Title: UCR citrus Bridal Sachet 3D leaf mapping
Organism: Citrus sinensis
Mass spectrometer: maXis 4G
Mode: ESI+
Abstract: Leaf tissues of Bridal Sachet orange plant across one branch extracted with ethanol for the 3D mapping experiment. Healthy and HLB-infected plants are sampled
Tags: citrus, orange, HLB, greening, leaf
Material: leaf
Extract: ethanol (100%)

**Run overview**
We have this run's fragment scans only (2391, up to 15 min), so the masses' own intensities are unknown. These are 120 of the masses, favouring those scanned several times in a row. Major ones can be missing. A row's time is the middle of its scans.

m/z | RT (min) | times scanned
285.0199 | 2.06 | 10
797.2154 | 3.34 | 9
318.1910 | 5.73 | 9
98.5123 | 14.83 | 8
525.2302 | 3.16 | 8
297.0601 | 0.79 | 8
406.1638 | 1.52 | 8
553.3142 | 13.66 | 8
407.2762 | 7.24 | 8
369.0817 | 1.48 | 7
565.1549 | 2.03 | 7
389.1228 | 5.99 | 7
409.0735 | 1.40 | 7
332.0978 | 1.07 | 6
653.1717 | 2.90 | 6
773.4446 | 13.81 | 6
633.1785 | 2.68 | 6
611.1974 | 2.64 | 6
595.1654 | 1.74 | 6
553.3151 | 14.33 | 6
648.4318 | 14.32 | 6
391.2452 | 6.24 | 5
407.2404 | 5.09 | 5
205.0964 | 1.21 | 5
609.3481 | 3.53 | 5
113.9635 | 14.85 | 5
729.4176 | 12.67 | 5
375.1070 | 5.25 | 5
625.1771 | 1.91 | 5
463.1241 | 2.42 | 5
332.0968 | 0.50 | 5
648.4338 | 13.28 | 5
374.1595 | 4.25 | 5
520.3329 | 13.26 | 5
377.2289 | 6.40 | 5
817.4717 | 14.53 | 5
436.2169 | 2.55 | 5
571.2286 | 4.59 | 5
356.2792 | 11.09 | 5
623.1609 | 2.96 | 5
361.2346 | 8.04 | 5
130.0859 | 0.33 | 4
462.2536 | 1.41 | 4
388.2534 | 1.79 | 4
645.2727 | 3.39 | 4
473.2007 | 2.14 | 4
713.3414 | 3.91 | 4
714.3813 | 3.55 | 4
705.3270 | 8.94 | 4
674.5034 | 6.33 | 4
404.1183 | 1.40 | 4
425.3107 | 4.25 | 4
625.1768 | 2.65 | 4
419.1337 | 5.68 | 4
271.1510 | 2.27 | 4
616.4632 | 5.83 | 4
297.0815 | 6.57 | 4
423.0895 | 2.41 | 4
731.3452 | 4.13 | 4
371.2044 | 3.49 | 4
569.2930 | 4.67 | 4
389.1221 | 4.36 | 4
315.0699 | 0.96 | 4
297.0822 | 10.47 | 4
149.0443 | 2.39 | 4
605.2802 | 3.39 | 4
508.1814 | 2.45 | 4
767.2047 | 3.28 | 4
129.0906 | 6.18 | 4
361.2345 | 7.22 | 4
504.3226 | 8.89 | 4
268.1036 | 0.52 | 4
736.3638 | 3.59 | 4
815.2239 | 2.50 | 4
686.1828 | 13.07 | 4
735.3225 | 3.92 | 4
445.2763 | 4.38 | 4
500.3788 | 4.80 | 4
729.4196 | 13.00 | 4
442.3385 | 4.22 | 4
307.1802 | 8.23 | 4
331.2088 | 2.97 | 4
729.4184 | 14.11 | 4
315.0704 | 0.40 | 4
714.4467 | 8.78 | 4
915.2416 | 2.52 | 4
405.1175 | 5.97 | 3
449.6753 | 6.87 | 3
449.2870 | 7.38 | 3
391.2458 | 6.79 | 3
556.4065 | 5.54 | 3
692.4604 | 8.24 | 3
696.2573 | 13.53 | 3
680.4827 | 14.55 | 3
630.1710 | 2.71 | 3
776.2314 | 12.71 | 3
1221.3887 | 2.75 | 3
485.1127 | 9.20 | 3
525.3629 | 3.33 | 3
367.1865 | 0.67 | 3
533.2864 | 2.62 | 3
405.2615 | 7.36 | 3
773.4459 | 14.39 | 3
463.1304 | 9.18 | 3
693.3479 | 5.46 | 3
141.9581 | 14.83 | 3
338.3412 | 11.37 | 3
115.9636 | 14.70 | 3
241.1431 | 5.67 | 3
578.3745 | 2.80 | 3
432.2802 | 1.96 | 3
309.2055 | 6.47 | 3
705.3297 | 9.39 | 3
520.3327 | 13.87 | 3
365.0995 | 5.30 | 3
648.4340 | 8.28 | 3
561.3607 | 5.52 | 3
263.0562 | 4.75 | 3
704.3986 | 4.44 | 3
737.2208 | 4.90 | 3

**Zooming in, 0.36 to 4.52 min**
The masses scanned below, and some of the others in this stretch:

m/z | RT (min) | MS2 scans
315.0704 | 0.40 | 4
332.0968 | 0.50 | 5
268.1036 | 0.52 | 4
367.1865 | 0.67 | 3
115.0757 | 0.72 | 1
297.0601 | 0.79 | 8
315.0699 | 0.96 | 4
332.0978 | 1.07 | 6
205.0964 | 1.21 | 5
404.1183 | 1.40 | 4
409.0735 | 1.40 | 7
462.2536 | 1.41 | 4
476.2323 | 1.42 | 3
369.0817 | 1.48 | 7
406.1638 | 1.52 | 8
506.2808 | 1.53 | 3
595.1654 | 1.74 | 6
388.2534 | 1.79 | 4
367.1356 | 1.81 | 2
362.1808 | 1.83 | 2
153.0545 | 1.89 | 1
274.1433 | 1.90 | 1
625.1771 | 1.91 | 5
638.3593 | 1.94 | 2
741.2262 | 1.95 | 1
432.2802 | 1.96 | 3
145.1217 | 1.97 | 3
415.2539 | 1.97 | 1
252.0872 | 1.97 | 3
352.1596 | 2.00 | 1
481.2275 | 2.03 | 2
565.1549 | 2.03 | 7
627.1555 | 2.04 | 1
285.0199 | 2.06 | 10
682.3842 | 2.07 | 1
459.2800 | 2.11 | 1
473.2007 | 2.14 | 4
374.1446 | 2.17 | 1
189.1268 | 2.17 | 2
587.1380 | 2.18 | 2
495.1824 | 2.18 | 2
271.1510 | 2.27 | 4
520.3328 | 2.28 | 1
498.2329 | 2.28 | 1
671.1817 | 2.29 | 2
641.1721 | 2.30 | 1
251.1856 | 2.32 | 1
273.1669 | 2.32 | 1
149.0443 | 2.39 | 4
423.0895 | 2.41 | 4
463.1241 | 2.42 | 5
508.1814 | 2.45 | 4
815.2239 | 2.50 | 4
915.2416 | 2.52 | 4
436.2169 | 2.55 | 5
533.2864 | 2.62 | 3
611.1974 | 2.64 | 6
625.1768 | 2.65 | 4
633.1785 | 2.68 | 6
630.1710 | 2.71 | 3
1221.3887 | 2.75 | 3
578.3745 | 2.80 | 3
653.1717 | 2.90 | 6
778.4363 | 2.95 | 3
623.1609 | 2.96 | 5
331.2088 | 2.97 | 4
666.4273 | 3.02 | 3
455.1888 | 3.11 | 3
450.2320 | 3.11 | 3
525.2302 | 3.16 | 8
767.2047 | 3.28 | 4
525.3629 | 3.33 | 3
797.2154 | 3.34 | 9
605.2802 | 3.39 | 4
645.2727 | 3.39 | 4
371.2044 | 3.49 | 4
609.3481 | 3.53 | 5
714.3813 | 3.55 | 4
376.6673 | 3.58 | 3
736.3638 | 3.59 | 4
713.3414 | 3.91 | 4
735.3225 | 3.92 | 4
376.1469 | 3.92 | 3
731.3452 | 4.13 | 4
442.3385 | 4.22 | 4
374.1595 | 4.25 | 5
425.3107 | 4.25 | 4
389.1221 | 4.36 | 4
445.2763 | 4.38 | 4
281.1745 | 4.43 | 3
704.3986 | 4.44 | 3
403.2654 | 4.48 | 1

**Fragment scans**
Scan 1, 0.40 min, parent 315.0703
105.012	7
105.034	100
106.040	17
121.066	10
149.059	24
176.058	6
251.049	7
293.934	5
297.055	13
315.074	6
Composition C13H15O9+; not identified further. Another ion of the same compound would help confirm this. Confidence 0.90.
Peak formulas, by exact mass:
- 105.034: C7H5O+
- 121.066: C8H9O+
- 149.059: C9H9O2+

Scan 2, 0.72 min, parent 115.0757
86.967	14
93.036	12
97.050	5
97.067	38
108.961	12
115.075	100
C6H11O2+; most likely C6H10O2 as [M+H]+. No structure assigned.

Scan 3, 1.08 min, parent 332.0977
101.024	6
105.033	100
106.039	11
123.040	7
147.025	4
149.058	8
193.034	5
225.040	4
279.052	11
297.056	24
C13H18NO9+; most likely C13H14O9 as [M+NH4]+. No structure assigned. Confidence 0.94.
Peak formulas, by exact mass:
- 101.024: C4H5O3+
- 105.033: C7H5O+
- 193.034: C6H9O7+
- 225.040: C10H9O6+

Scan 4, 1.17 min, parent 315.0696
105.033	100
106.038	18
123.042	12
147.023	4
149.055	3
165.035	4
Composition C13H15O9+; not identified further. Another ion of the same compound would help confirm this. Confidence 0.93.
Peak formulas, by exact mass:
- 105.033: C7H5O+

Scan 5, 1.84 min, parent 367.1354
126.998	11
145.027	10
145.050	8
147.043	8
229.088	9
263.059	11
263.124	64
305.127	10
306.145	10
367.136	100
Best ion formula, uncertain: C16H24NaO8+. A better scan would help confirm this. Confidence 0.73.
Peak formulas, by exact mass:
- 145.027: C9H5O2+
- 145.050: C6H9O4+
- 147.043: C9H7O2+
- 263.124: C13H20NaO4+
- 367.136: C16H24NaO8+ precursor

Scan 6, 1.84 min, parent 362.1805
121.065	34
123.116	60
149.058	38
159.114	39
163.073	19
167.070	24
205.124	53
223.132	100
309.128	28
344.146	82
C16H28NO8+; most likely C16H24O8 as [M+NH4]+. No structure assigned. A better scan would help confirm this. Confidence 0.81.
Peak formulas, by exact mass:
- 121.065: C8H9O+
- 123.116: C9H15+
- 149.058: C9H9O2+
- 167.070: C9H11O3+
- 223.132: C13H19O3+

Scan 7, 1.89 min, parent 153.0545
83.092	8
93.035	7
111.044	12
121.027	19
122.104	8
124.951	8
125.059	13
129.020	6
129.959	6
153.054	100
C8H9O3+; most likely C8H8O3 as [M+H]+. No structure assigned.

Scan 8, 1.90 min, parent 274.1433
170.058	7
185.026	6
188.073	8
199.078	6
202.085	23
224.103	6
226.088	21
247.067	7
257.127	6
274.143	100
Best ion formula, uncertain: C16H20NO3+.

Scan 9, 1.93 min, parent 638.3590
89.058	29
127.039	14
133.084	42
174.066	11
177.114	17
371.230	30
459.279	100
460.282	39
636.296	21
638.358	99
C26H56NO16+; most likely C26H52O16 as [M+NH4]+. No structure assigned. Confidence 0.90. Likely class: Organooxygen compounds. A better scan would help confirm this.
Candidates for C26H52O16 [M+NH4]+, with the chance of each:
- OCCOCCOCCOCCOCCOCCOCCOCCOCCOCCOC1OC(CO)C(O)C(O)C1O (in silico) 19%
- something else 81%
Peak formulas, by exact mass:
- 89.058: C4H9O2+
- 127.039: C6H7O3+
- 371.230: C16H35O9+
- 459.279: C20H43O11+
- 638.358: C26H56NO16+ precursor

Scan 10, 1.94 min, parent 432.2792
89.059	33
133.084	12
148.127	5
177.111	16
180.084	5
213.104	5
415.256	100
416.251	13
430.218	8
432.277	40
[M+NH4]+ of C18H38O10, probably Nonaethylene glycol, OCCOCCOCCOCCOCCOCCOCCOCCOCCO. A better scan would help confirm this. Confidence 0.81.
Candidates for C18H38O10 [M+NH4]+, with the chance of each:
- Nonaethylene glycol, OCCOCCOCCOCCOCCOCCOCCOCCOCCO 81%
- something else 19%
Peak formulas, by exact mass:
- 89.059: C4H9O2+ (*CCOCCO)
- 177.111: C8H17O4+ (*CCOCCOCCOCCO)
- 415.256: C18H39O10+ (loss of NH3)
- 416.251: C17H38NO10+ (loss of CH4)
- 432.277: C18H42NO10+ precursor

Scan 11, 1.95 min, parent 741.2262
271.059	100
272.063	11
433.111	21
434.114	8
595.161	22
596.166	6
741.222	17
C33H41O19+; most likely C33H40O19 as [M+H]+. No structure assigned. Confidence 0.84.
Peak formulas, by exact mass:
- 271.059: C15H11O5+
- 433.111: C21H21O10+
- 595.161: C27H31O15+
- 741.222: C33H41O19+ precursor

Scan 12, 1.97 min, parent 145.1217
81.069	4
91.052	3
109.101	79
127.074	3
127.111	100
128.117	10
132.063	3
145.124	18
C8H17O2+; most likely C8H16O2 as [M+H]+. No structure assigned. Confidence 0.85.
Candidates for C8H16O2 [M+H]+, with the chance of each:
- Tetrahydro-2,5-dimethyl-2H-pyranmethanol, CC1CCC(C)(CO)OC1 13%
- something else 87%
Peak formulas, by exact mass:
- 81.069: C6H9+
- 109.101: C8H13+ (loss of 2 H2O)
- 127.111: C8H15O+ (loss of H2O)

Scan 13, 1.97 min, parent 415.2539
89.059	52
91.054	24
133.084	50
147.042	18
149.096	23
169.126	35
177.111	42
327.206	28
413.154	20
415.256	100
Comes out with scan 10, and together they fit one molecule, C18H38O10, as [M+NH4]+ there and [M+H]+ here. That would make the ion C18H39O10+.

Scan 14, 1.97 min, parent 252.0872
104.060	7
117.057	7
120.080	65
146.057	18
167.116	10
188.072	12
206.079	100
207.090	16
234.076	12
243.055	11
Tentatively n-carboxyacetyl-d-phenylalanine, O=C(O)CC(=O)NC(Cc1ccccc1)C(=O)O (C12H13NO5, [M+H]+). Confidence 0.61.
Candidates for C12H13NO5 [M+H]+, with the chance of each:
- n-carboxyacetyl-d-phenylalanine, O=C(O)CC(=O)NC(Cc1ccccc1)C(=O)O 61%
- something else 39%
Peak formulas, by exact mass:
- 120.080: C8H10N+
- 206.079: C11H12NO3+ (loss of CH2O2)
- 234.076: C12H12NO4+ (loss of H2O)

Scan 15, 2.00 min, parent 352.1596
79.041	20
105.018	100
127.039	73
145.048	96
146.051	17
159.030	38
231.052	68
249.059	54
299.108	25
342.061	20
Composition C14H26NO9+; not identified further. A better scan would help confirm this. Confidence 0.97.
Peak formulas, by exact mass:
- 105.018: C3H5O4+
- 127.039: C6H7O3+
- 145.048: C6H9O4+
- 249.059: C9H13O8+

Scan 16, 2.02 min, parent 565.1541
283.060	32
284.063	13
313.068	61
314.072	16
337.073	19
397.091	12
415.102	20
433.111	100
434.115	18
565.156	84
C26H29O14+; most likely C26H28O14 as [M+H]+. No structure assigned. Confidence 0.98. Likely class: Flavonoids.
Candidates for C26H28O14 [M+H]+, with the chance of each:
- Isovitexin 2''-O-arabinoside, O=c1cc(-c2ccc(O)cc2)oc2cc(O)c(C3OC(CO)C(O)C(O)C3OC3OCC(O)C(O)C3O)c(O)c12 10%
- O=c1cc(-c2ccc(O)cc2)oc2c(C3OC(CO)C(O)C(O)C3OC3OCC(O)C(O)C3O)c(O)cc(O)c12 6%
- O=c1cc(-c2ccc(O)cc2)oc2c(C3OC(CO)C(O)C(O)C3OC3OC(CO)C(O)C3O)c(O)cc(O)c12 4%
- something else 80%
Peak formulas, by exact mass:
- 283.060: C16H11O5+
- 313.068: C17H13O6+
- 337.073: C12H17O11+
- 397.091: C21H17O8+
- 415.102: C21H19O9+
- 433.111: C21H21O10+
- 565.156: C26H29O14+ precursor

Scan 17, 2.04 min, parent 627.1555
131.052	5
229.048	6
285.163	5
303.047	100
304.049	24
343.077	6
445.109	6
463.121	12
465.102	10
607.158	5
C27H31O17+; most likely C27H31O17 as [M]+. No structure assigned. Confidence 0.76.
Candidates, with the chance of each:
- q-Gal-glu, O=c1c(OC2OC(CO)C(O)C(O)C2O)c(-c2ccc(O)c(O)c2)oc2cc(OC3OC(CO)C(O)C(O)C3O)cc(O)c12 as [M+H]+ 5%
- Delphinidin 3-O-sophoroside, OCC1OC(OC2C(Oc3cc4c(O)cc(O)cc4[o+]c3-c3cc(O)c(O)c(O)c3)OC(CO)C(O)C2O)C(O)C(O)C1O as [M]+ 4%
- Delphinidin 3,5-diglucoside, OCC1OC(Oc2cc3c(OC4OC(CO)C(O)C(O)C4O)cc(O)cc3[o+]c2-c2cc(O)c(O)c(O)c2)C(O)C(O)C1O as [M]+ 3%
- Oc1cc(OCC2OC(O)C(O)C(O)C2O)c2cc(OCC3OC(O)C(O)C(O)C3O)c(-c3cc(O)c(O)c(O)c3)[o+]c2c1 as [M]+ 3%
- something else 85%
Peak formulas, by exact mass:
- 229.048: C13H9O4+
- 285.163: C22H21+
- 303.047: C15H11O7+
- 445.109: C22H21O10+
- 463.121: C22H23O11+
- 465.102: C21H21O12+

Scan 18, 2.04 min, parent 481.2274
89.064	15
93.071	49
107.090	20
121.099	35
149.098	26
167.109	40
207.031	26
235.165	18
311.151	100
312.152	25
Composition C21H37O12+; not identified further. A better scan would help confirm this. Much of the strong signal is not assigned to this ion.

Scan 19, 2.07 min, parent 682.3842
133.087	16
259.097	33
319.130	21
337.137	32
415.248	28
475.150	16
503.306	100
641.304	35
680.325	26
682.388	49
Composition C28H60NO17+; not identified further. Confidence 0.93. Likely class: Organooxygen compounds. A better scan would help confirm this.
Peak formulas, by exact mass:
- 259.097: C15H15O4+
- 319.130: C21H19O3+
- 503.306: C22H47O12+
- 682.388: C28H60NO17+ precursor

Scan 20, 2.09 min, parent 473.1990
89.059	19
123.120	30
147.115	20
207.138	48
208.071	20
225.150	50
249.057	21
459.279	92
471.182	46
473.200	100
Best ion formula, uncertain: C22H33O11+. A better scan would help confirm this.

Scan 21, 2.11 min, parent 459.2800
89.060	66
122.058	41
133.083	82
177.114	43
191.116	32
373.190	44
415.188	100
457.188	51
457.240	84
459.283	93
By mass alone: 89.060 C4H9O2+.

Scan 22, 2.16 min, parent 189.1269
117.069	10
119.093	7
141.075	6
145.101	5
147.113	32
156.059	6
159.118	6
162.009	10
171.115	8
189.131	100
Neutral losses: H2O to 171.115. By mass alone: 145.101 C11H13+.

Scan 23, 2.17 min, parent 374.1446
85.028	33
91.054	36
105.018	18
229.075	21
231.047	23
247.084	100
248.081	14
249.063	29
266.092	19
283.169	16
Composition C16H24NO9+; not identified further. A better scan would help confirm this. Confidence 0.98.
Peak formulas, by exact mass:
- 85.028: C4H5O2+
- 91.054: C7H7+
- 105.018: C3H5O4+

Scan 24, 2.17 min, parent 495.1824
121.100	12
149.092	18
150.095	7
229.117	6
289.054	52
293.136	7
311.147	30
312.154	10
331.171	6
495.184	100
Best ion formula, uncertain: C24H31O11+. A better scan would help confirm this. Confidence 0.82.
Peak formulas, by exact mass:
- 121.100: C9H13+
- 289.054: C11H13O9+
- 293.136: C16H21O5+
- 311.147: C16H23O6+
- 495.184: C24H31O11+ precursor

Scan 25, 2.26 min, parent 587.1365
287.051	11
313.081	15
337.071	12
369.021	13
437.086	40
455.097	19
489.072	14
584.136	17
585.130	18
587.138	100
Best ion formula, uncertain: C26H28NaO14+. Confidence 0.83.
Candidates for C26H28O14 [M+Na]+, with the chance of each:
- Isovitexin 2''-O-arabinoside, O=c1cc(-c2ccc(O)cc2)oc2cc(O)c(C3OC(CO)C(O)C(O)C3OC3OCC(O)C(O)C3O)c(O)c12 15%
- O=c1cc(-c2ccc(O)cc2)oc2c(C3OC(CO)C(O)C(O)C3OC3OC(CO)C(O)C3O)c(O)cc(O)c12 4%
- O=c1cc(-c2ccc(O)cc2)oc2c(C3OC(CO)C(O)C(O)C3OC3OCC(O)C(O)C3O)c(O)cc(O)c12 4%
- Ficuflavoside, O=c1cc(-c2ccc(O)cc2)oc2c(C3OC(CO)C(O)C(O)C3OC3OCC(O)(CO)C3O)c(O)cc(O)c12 3%
- something else 74%
Peak formulas, by exact mass:
- 313.081: C19H14NaO3+
- 587.138: C26H28NaO14+ precursor

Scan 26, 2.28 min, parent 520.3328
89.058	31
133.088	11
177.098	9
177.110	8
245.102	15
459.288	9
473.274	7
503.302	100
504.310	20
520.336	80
Likely undecaethylene glycol, OCCOCCOCCOCCOCCOCCOCCOCCOCCOCCOCCO or a close isomer (C22H46O12, [M+NH4]+). A better scan would help confirm this. Confidence 0.70.
Candidates for C22H46O12 [M+NH4]+, with the chance of each:
- undecaethylene glycol, OCCOCCOCCOCCOCCOCCOCCOCCOCCOCCOCCO 33%
- something else 67%
Peak formulas, by exact mass:
- 89.058: C4H9O2+
- 177.110: C8H17O4+
- 245.102: C11H17O6+
- 503.302: C22H47O12+ (loss of NH3)
- 520.336: C22H50NO12+ precursor

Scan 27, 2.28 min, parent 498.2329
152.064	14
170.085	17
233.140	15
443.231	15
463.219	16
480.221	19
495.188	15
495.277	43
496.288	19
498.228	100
Neutral losses: H2O to 480.221.

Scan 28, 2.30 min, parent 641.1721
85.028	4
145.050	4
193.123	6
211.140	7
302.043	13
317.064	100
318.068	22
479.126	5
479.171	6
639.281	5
Likely Isorhamnetin-3,7-di-O-glucoside, COc1cc(-c2oc3cc(OC4OC(CO)C(O)C(O)C4O)cc(O)c3c(=O)c2OC2OC(CO)C(O)C(O)C2O)ccc1O or a close isomer (C28H32O17, [M+H]+). Confidence 0.82. Likely class: Flavonoids.
Peak formulas, by exact mass:
- 85.028: C4H5O2+
- 145.050: C6H9O4+
- 193.123: C12H17O2+
- 317.064: C16H13O7+

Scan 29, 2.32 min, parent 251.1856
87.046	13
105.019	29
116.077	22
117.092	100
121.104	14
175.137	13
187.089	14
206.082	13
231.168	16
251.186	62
Best ion formula, uncertain: C12H27O5+. A better scan would help confirm this.

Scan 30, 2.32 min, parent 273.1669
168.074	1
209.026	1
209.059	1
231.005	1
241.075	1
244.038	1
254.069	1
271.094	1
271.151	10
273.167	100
Best ion formula, uncertain: C12H26NaO5+. Another ion of the same compound would help confirm this.

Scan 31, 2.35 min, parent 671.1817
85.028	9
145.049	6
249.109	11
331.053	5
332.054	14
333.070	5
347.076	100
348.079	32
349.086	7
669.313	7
Tentatively COc1cc(-c2oc3cc(O)c(OC)c(O)c3c(=O)c2OC2OC(CO)C(O)C(O)C2OC2OC(CO)C(O)C(O)C2O)ccc1O or a related isomer (C29H34O18, [M+H]+). Confidence 0.51.
Peak formulas, by exact mass:
- 85.028: C4H5O2+
- 145.049: C6H9O4+
- 347.076: C17H15O8+
- 349.086: C24H13O3+

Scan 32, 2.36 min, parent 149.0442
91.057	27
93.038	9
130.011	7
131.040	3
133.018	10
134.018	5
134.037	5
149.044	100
Best ion formula, uncertain: C5H9O5+. A better scan would help confirm this.

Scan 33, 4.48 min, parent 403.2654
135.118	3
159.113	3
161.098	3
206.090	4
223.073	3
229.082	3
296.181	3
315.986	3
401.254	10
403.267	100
By mass alone: 135.118 C10H15+.

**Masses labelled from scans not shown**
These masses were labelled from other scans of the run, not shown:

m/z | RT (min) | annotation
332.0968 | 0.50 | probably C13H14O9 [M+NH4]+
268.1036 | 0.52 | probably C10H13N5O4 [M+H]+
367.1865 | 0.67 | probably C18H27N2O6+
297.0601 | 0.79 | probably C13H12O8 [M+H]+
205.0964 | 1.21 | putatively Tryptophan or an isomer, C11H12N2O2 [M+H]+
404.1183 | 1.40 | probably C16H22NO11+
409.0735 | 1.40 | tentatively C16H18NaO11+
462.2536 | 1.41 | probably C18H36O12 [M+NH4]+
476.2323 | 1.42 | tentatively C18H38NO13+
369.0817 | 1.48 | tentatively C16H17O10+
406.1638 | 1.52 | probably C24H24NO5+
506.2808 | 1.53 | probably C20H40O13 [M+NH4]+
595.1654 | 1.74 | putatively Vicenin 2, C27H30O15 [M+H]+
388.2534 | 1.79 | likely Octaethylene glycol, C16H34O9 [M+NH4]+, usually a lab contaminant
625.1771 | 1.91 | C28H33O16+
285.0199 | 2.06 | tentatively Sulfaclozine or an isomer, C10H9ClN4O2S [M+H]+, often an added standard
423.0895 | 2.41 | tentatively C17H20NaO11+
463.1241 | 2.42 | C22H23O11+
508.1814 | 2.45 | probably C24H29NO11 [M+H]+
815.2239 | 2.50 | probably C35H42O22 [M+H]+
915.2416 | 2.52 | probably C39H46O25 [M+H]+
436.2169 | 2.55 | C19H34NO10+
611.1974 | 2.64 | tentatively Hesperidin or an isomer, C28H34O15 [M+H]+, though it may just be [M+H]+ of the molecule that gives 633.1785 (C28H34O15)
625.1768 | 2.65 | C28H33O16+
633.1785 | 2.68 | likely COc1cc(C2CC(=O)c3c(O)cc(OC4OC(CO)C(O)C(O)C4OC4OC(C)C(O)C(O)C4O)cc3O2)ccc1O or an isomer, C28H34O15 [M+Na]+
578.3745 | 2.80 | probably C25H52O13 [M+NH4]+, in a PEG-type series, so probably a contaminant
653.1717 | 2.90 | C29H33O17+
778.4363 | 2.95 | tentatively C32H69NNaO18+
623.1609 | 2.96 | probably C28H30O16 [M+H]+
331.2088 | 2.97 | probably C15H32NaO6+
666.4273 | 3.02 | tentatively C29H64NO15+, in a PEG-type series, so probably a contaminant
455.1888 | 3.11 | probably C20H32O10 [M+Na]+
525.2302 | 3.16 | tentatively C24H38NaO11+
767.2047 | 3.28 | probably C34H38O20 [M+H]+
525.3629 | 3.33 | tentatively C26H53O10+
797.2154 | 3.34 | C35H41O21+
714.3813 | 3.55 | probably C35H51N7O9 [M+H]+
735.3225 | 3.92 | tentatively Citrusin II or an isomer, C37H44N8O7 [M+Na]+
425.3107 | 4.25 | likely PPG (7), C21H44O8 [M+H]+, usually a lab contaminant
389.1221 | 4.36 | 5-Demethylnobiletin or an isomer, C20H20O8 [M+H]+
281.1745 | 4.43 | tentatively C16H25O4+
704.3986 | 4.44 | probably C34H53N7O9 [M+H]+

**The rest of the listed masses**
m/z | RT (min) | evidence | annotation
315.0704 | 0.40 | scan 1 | probably C13H15O9+
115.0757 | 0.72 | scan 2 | probably C6H10O2 [M+H]+
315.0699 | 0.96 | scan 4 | probably C13H15O9+
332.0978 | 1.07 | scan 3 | probably C13H14O9 [M+NH4]+
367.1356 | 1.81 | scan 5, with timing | probably [M+Na]+ of the molecule that gives 362.1808 (C16H24O8)
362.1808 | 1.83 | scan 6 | probably C16H24O8 [M+NH4]+
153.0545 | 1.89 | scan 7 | probably C8H8O3 [M+H]+
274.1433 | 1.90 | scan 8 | tentatively C16H20NO3+
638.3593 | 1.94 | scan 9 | probably C26H52O16 [M+NH4]+
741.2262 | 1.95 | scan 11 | probably C33H40O19 [M+H]+
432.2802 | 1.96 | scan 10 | likely Nonaethylene glycol, C18H38O10 [M+NH4]+, usually a lab contaminant
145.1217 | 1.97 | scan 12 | probably C8H16O2 [M+H]+
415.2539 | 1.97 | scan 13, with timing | probably [M+H]+ of the molecule that gives 432.2802 (likely Nonaethylene glycol), usually a lab contaminant
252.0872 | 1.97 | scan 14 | tentatively n-carboxyacetyl-d-phenylalanine, C12H13NO5 [M+H]+
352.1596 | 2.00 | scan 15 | probably C14H26NO9+
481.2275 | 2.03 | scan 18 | probably C21H37O12+ (the spectrum may be mixed)
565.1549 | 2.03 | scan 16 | probably C26H28O14 [M+H]+
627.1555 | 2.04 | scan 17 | probably C27H31O17 [M]+
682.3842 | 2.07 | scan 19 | probably C28H60NO17+
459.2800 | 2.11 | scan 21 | unknown
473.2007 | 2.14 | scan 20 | tentatively C22H33O11+
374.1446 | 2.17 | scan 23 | probably C16H24NO9+
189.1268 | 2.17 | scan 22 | unknown
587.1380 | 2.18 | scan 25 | tentatively C26H28NaO14+
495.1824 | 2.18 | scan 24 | tentatively C24H31O11+
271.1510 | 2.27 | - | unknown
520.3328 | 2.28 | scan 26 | likely undecaethylene glycol or an isomer, C22H46O12 [M+NH4]+, usually a lab contaminant
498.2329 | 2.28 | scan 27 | unknown
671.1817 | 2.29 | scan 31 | tentatively COc1cc(-c2oc3cc(O)c(OC)c(O)c3c(=O)c2OC2OC(CO)C(O)C(O)C2OC2OC(CO)C(O)C(O)C2O)ccc1O or an isomer, C29H34O18 [M+H]+
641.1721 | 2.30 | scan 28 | likely Isorhamnetin-3,7-di-O-glucoside or an isomer, C28H32O17 [M+H]+
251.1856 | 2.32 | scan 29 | tentatively C12H27O5+
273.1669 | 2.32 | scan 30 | tentatively C12H26NaO5+
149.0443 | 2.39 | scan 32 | tentatively C5H9O5+
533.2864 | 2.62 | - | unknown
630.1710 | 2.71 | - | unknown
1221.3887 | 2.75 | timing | probably [2M+H]+ of the molecule that gives 633.1785 (C28H34O15)
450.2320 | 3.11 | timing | probably [M+NH4]+ of the molecule that gives 455.1888 (C20H32O10)
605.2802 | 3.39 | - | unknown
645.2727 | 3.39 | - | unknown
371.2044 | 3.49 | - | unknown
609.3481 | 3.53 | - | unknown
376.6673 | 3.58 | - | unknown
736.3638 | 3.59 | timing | probably [M+Na]+ of the molecule that gives 714.3813 (C35H51N7O9)
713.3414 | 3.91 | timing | probably [M+H]+ of the molecule that gives 735.3225 (tentatively Citrusin II or an isomer)
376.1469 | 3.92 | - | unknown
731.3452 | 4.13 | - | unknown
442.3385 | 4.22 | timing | probably [M+NH4]+ of the molecule that gives 425.3107 (likely PPG (7)), usually a lab contaminant
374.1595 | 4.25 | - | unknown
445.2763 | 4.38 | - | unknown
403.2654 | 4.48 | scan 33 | unknown

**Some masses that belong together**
- At 1.83 min, 2 masses probably come from one molecule, C16H24O8: 362.1808 [M+NH4]+ and 367.1356 [M+Na]+.
- At 1.96 min, 2 masses probably come from one molecule, likely Nonaethylene glycol (C18H38O10), usually a lab contaminant: 432.2802 [M+NH4]+ and 415.2539 [M+H]+.
- At 2.68 min, 2 masses probably come from one molecule, likely COc1cc(C2CC(=O)c3c(O)cc(OC4OC(CO)C(O)C(O)C4OC4OC(C)C(O)C(O)C4O)cc3O2)ccc1O or an isomer (C28H34O15): 633.1785 [M+Na]+ and 1221.3887 [2M+H]+.
- At 3.11 min, 2 masses probably come from one molecule, C20H32O10: 455.1888 [M+Na]+ and 450.2320 [M+NH4]+.
- At 3.55 min, 2 masses probably come from one molecule, C35H51N7O9: 714.3813 [M+H]+ and 736.3638 [M+Na]+.
- At 3.92 min, 2 masses probably come from one molecule, tentatively Citrusin II or an isomer (C37H44N8O7): 735.3225 [M+Na]+ and 713.3414 [M+H]+.
- At 4.25 min, 2 masses probably come from one molecule, likely PPG (7) (C21H44O8), usually a lab contaminant: 425.3107 [M+H]+ and 442.3385 [M+NH4]+.